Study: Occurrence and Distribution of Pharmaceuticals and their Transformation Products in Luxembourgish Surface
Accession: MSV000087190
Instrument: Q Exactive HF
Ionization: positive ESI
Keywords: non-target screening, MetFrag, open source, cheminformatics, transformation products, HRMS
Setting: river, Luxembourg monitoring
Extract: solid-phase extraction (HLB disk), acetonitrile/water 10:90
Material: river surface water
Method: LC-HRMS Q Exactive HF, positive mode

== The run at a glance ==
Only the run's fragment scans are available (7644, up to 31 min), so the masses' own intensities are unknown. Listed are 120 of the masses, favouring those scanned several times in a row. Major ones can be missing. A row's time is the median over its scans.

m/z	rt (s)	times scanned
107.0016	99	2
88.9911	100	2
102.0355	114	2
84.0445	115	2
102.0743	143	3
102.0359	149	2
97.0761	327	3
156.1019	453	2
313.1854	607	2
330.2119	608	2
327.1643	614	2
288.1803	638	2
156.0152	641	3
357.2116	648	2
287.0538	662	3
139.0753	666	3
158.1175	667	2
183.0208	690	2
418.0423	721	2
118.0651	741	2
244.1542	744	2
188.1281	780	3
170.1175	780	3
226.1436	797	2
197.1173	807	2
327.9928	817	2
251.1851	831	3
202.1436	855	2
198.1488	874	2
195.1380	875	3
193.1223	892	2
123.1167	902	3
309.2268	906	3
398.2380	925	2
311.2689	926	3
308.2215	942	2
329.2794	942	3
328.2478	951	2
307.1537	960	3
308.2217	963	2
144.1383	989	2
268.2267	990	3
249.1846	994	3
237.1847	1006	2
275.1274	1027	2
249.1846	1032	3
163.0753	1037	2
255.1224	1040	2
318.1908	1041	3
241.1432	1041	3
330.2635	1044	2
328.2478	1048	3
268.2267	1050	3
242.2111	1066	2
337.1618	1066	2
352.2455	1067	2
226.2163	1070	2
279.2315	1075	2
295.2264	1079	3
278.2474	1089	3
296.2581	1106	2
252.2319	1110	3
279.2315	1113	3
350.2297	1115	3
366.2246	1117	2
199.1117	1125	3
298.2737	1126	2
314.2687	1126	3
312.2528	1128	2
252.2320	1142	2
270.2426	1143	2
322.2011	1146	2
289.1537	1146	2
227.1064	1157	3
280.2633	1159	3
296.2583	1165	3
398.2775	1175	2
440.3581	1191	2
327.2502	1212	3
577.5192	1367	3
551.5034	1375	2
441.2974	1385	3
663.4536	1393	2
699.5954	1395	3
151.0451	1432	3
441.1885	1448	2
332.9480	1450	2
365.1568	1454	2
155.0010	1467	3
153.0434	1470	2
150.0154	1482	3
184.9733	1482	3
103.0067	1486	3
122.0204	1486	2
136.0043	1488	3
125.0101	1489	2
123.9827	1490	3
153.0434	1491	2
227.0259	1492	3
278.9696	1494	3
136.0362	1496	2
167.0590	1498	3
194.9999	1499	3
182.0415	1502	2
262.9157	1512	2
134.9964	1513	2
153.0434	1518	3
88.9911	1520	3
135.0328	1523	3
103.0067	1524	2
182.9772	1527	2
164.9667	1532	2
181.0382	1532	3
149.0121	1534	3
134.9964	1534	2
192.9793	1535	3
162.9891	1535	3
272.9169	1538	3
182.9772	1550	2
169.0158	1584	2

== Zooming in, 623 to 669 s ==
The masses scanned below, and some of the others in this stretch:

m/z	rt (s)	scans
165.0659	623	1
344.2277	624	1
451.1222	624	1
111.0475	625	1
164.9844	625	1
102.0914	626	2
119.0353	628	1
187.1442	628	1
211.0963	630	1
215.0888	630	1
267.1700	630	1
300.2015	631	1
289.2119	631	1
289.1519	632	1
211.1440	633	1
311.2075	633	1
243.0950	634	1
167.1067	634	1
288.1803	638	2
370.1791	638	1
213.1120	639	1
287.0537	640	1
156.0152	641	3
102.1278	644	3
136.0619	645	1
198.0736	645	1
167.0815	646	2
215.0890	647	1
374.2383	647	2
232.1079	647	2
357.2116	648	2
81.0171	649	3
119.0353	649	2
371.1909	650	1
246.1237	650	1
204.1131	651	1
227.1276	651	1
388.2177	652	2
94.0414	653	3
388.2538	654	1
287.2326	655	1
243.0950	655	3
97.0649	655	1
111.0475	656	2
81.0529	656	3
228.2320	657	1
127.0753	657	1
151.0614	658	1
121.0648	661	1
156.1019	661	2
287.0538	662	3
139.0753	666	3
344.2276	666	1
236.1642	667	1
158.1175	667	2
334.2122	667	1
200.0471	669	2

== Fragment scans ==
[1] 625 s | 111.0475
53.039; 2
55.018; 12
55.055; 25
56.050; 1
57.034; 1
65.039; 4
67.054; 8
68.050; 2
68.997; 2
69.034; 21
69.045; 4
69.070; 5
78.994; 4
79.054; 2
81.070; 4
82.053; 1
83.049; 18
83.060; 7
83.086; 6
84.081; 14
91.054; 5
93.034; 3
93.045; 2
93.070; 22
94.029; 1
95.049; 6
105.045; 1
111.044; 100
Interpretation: Unknown.

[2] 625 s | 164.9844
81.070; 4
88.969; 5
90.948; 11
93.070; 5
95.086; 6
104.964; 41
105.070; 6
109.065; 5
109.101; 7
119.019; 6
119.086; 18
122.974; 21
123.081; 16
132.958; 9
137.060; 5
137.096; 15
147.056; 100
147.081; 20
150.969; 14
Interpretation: Probably not a sample metabolite as such: iron adduct ion, FeC3H9O4+. (p = 0.97)

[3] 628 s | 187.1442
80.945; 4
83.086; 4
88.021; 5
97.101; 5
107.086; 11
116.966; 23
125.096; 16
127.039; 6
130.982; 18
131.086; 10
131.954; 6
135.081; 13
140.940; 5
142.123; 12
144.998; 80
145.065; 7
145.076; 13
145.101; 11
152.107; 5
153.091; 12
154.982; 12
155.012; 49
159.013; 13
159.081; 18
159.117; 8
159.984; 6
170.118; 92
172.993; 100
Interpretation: Ion C9H19N2O2+, likely [M+H]+ of C9H18N2O2; structure open.

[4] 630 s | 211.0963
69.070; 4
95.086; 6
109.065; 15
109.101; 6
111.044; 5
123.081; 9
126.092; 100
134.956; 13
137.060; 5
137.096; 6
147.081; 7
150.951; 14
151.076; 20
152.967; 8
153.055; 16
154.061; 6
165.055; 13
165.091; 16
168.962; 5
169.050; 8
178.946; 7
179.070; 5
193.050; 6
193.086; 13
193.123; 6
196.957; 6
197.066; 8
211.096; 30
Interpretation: Ion C11H15O4+, likely [M+H]+ of C11H14O4; structure open.

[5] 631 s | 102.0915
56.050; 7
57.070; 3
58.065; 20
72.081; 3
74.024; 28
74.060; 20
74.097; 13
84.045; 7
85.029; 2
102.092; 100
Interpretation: The ion is C5H12NO+. (p = 1.00).
Annotated peaks: m/z 56.050 C3H6N+ (loss of C2H6O) | m/z 57.070 C4H9+ (loss of CH3NO) | m/z 58.065 C3H8N+ (loss of C2H4O) | m/z 72.081 C4H10N+ (loss of CH2O) | m/z 74.060 C3H8NO+ (loss of C2H4) | m/z 74.097 C4H12N+ (loss of CO) | m/z 102.092 C5H12NO+ (precursor)

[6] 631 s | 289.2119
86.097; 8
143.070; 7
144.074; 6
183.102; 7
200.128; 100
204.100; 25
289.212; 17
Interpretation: Candidate ion formulas, none certain: C14H29N2O4+ 0.27. Fragments with one fitting formula: 143.070 C7H11O3+, 86.097 C5H12N+.

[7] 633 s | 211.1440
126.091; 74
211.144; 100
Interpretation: Ion C11H19N2O2+, likely [M+H]+ of C11H18N2O2; structure open. (p = 0.85).
Annotated peaks: m/z 126.091 C7H12NO+ (loss of C4H7NO) | m/z 211.144 C11H19N2O2+ (precursor)

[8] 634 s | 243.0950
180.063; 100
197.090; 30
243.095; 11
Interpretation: Tentatively N(6)-trifluoroacetyl-lysine, NC(CCCCNC(=O)C(F)(F)F)C(=O)O (C8H13F3N2O3, [M+H]+). (p = 0.64). Likely class: Carboxylic acids and derivatives.
Annotated peaks: m/z 180.063 C7H9F3NO+ (loss of CH5NO2) | m/z 197.090 C7H12F3N2O+ (loss of CH2O2) | m/z 243.095 C8H14F3N2O3+ (precursor)
Chance of each structure for C8H13F3N2O3 [M+H]+: N(6)-trifluoroacetyl-lysine, NC(CCCCNC(=O)C(F)(F)F)C(=O)O, p=64% | none of these, p=36%

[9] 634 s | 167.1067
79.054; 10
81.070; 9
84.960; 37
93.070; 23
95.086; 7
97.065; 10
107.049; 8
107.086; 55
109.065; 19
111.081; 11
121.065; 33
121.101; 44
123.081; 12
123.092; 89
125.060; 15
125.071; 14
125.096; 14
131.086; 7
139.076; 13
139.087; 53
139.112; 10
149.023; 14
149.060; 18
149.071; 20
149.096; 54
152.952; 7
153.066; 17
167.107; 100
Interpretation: The ion is C10H15O2+. (p = 1.00).
Annotated peaks: m/z 79.054 C6H7+ (loss of C4H8O2) | m/z 81.070 C6H9+ (loss of C4H6O2) | m/z 93.070 C7H9+ (loss of C3H6O2) | m/z 95.086 C7H11+ (loss of C3H4O2) | m/z 97.065 C6H9O+ (loss of C4H6O) | m/z 107.049 C7H7O+ (loss of C3H8O) | m/z 107.086 C8H11+ (loss of C2H4O2) | m/z 109.065 C7H9O+ (loss of C3H6O) | m/z 111.081 C7H11O+ (loss of C3H4O) | m/z 121.065 C8H9O+ (loss of C2H6O) | m/z 121.101 C9H13+ (loss of CH2O2) | m/z 123.081 C8H11O+ (loss of C2H4O) | m/z 125.060 C7H9O2+ (loss of C3H6) | m/z 131.086 C10H11+ (loss of 2 H2O) | m/z 139.076 C8H11O2+ (loss of C2H4) | m/z 139.112 C9H15O+ (loss of CO) | m/z 149.096 C10H13O+ (loss of H2O) | m/z 167.107 C10H15O2+ (precursor)

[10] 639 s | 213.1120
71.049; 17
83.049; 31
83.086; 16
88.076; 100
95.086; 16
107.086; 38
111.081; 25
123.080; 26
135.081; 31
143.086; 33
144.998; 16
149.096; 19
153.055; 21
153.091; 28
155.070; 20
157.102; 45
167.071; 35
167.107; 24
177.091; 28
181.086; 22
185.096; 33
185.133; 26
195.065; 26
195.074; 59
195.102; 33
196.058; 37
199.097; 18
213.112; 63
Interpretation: Precursor loses H2O to 195.102, 2 H2O to 177.091, C2H6O to 167.071, C2H4O2 to 153.091. Fragments with one fitting formula: 155.070 C8H11O3+, 153.055 C8H9O3+, 149.096 C10H13O+, 135.081 C9H11O+, 111.081 C7H11O+, 107.086 C8H11+, 95.086 C7H11+, 88.076 C4H10NO+, 83.086 C6H11+, 83.049 C5H7O+, 71.049 C4H7O+.

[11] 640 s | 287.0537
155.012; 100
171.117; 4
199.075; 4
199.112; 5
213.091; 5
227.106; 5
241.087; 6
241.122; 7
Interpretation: Ion C10H12ClN4O4+, likely [M+H]+ of C10H11ClN4O4; structure open. (p = 0.77).
Annotated peaks: m/z 155.012 C5H4ClN4+ | m/z 199.075 C8H12ClN4+ (loss of C2O4)
Chance of each structure for C10H11ClN4O4 [M+H]+: 6-Chloropurine riboside, OCC1OC(n2cnc3c(Cl)ncnc32)C(O)C1O, p=14% | none of these, p=86%

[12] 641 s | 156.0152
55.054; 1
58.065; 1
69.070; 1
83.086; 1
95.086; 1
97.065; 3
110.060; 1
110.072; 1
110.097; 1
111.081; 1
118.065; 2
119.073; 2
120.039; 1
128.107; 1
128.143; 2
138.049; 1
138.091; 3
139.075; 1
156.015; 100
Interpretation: Precursor loses HCl to 120.039.

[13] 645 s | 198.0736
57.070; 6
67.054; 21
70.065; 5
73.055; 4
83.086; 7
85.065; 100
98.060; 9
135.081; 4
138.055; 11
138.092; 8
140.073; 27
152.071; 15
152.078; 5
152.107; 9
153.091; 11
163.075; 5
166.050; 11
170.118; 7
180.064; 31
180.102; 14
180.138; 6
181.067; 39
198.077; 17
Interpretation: Ion C9H12NO4+, likely [M+H]+ of C9H11NO4; structure open. (p = 0.71).
Annotated peaks: m/z 57.070 C4H9+ | m/z 67.054 C5H7+ | m/z 70.065 C4H8N+ | m/z 83.086 C6H11+ | m/z 85.065 C5H9O+ | m/z 98.060 C5H8NO+ | m/z 138.055 C7H8NO2+ (loss of C2H4O2) | m/z 152.071 C8H10NO2+ (loss of CH2O2) | m/z 166.050 C8H8NO3+ (loss of CH4O) | m/z 198.077 C9H12NO4+ (precursor)

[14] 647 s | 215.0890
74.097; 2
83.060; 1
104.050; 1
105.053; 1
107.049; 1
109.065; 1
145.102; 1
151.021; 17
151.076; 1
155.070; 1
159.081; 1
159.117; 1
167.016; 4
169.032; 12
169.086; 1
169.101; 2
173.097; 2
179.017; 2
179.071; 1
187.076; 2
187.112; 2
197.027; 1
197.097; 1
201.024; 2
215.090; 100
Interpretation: Fragments with one fitting formula: 169.101 C13H13+.

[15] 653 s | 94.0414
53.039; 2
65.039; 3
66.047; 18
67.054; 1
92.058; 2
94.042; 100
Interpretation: Precursor loses CO to 66.047. Fragments with one fitting formula: 65.039 C5H5+, 53.039 C4H5+.

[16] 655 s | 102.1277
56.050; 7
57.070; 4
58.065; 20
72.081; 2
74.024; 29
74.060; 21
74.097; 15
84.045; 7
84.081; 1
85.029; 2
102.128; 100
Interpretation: Ion C6H16N+, likely [M+H]+ of C6H15N; structure open.

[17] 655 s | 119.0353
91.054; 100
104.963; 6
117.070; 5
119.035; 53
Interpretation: The ion is C5H3N4+. This ion alone may not settle the call.

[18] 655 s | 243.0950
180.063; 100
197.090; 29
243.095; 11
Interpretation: Tentatively N(6)-trifluoroacetyl-lysine, NC(CCCCNC(=O)C(F)(F)F)C(=O)O (C8H13F3N2O3, [M+H]+). (p = 0.64). Likely class: Carboxylic acids and derivatives.
Annotated peaks: m/z 180.063 C7H9F3NO+ (loss of CH5NO2) | m/z 197.090 C7H12F3N2O+ (loss of CH2O2) | m/z 243.095 C8H14F3N2O3+ (precursor)
Chance of each structure for C8H13F3N2O3 [M+H]+: N(6)-trifluoroacetyl-lysine, NC(CCCCNC(=O)C(F)(F)F)C(=O)O, p=64% | none of these, p=36%

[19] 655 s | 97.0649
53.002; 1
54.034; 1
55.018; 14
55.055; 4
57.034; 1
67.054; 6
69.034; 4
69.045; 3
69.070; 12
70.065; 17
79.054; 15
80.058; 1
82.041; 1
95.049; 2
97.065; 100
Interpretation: Precursor loses H2O to 79.054, CO to 69.070, CH2O to 67.054, C3H6 to 55.018. Fragments with one fitting formula: 95.049 C6H7O+, 79.054 C6H7+, 69.070 C5H9+, 69.045 C3H5N2+, 69.034 C4H5O+, 67.054 C5H7+, 55.055 C4H7+, 55.018 C3H3O+.

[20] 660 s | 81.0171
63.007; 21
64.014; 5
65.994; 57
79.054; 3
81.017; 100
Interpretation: Precursor loses H2O to 63.007.

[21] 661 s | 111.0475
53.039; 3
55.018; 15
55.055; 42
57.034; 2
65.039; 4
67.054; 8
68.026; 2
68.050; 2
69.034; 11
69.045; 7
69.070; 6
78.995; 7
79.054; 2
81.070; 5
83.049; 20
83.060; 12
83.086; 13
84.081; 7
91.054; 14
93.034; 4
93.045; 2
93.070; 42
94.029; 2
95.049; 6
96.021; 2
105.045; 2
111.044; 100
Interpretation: Not annotated.

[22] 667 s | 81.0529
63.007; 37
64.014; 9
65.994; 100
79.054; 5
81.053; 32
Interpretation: Tentative composition C5H6N+. The selected precursor is its M+1 isotope peak.

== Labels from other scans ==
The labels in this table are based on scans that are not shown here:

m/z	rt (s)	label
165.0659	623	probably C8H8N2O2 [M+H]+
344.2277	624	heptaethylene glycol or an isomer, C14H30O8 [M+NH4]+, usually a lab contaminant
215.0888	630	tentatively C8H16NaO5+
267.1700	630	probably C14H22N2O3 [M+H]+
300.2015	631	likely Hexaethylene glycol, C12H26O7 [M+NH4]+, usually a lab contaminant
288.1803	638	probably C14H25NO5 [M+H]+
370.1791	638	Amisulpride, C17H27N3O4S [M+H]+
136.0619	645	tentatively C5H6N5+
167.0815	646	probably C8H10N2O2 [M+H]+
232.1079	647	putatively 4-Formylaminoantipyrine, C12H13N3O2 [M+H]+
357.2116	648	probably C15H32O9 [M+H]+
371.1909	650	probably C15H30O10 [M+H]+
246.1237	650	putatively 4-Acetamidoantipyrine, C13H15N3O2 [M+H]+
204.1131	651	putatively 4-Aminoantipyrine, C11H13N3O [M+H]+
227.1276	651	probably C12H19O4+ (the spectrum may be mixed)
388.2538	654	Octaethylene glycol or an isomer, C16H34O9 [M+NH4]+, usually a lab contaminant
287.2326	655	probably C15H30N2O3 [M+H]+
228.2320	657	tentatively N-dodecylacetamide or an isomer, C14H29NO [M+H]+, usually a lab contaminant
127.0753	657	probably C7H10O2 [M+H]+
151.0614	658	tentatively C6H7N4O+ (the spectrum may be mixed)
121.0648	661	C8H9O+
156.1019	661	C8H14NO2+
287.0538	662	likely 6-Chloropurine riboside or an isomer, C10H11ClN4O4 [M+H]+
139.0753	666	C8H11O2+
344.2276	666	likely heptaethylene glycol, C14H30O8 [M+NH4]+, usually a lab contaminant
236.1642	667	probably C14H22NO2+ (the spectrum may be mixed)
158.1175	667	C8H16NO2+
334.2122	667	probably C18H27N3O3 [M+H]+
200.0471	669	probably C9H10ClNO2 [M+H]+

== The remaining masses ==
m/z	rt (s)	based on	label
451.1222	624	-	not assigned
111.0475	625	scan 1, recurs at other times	not assigned (perhaps background, or a peak's tail)
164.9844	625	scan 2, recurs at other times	probably an iron adduct ion (perhaps background, or a peak's tail)
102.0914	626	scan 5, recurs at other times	C5H12NO+ (perhaps background, or a peak's tail)
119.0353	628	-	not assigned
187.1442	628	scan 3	probably C9H18N2O2 [M+H]+
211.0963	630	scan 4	probably C11H14O4 [M+H]+
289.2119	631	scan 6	not assigned
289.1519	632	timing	probably [M+Na]+ of the molecule that gives 267.1700 (C14H22N2O3)
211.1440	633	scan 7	probably C11H18N2O2 [M+H]+
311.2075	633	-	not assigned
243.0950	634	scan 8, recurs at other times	tentatively N(6)-trifluoroacetyl-lysine, C8H13F3N2O3 [M+H]+ (perhaps background, or a peak's tail)
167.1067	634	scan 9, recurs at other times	C10H15O2+ (perhaps background, or a peak's tail)
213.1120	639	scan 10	not assigned
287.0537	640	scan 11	probably C10H11ClN4O4 [M+H]+
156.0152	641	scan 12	not assigned
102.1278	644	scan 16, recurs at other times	probably C6H15N [M+H]+ (perhaps background, or a peak's tail)
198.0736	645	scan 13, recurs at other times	probably C9H11NO4 [M+H]+ (perhaps background, or a peak's tail)
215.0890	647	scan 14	not assigned
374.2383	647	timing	probably [M+NH4]+ of the molecule that gives 357.2116 (C15H32O9)
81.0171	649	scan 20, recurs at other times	not assigned (perhaps background, or a peak's tail)
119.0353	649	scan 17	probably C5H3N4+
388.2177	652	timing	probably [M+NH4]+ of the molecule that gives 371.1909 (C15H30O10)
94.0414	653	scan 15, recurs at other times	not assigned (perhaps background, or a peak's tail)
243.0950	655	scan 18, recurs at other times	tentatively N(6)-trifluoroacetyl-lysine, C8H13F3N2O3 [M+H]+ (perhaps background, or a peak's tail)
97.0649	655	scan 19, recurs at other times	not assigned (perhaps background, or a peak's tail)
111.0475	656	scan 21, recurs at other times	not assigned (perhaps background, or a peak's tail)
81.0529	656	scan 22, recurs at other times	perhaps an isotope peak of C5H6N+ (perhaps background, or a peak's tail)

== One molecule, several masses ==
- At 630 s, 2 masses probably come from one molecule, C14H22N2O3: 267.1700 [M+H]+ and 289.1519 [M+Na]+.
- At 648 s, 2 masses probably come from one molecule, C15H32O9: 357.2116 [M+H]+ and 374.2383 [M+NH4]+.
- At 650 s, 2 masses probably come from one molecule, C15H30O10: 371.1909 [M+H]+ and 388.2177 [M+NH4]+.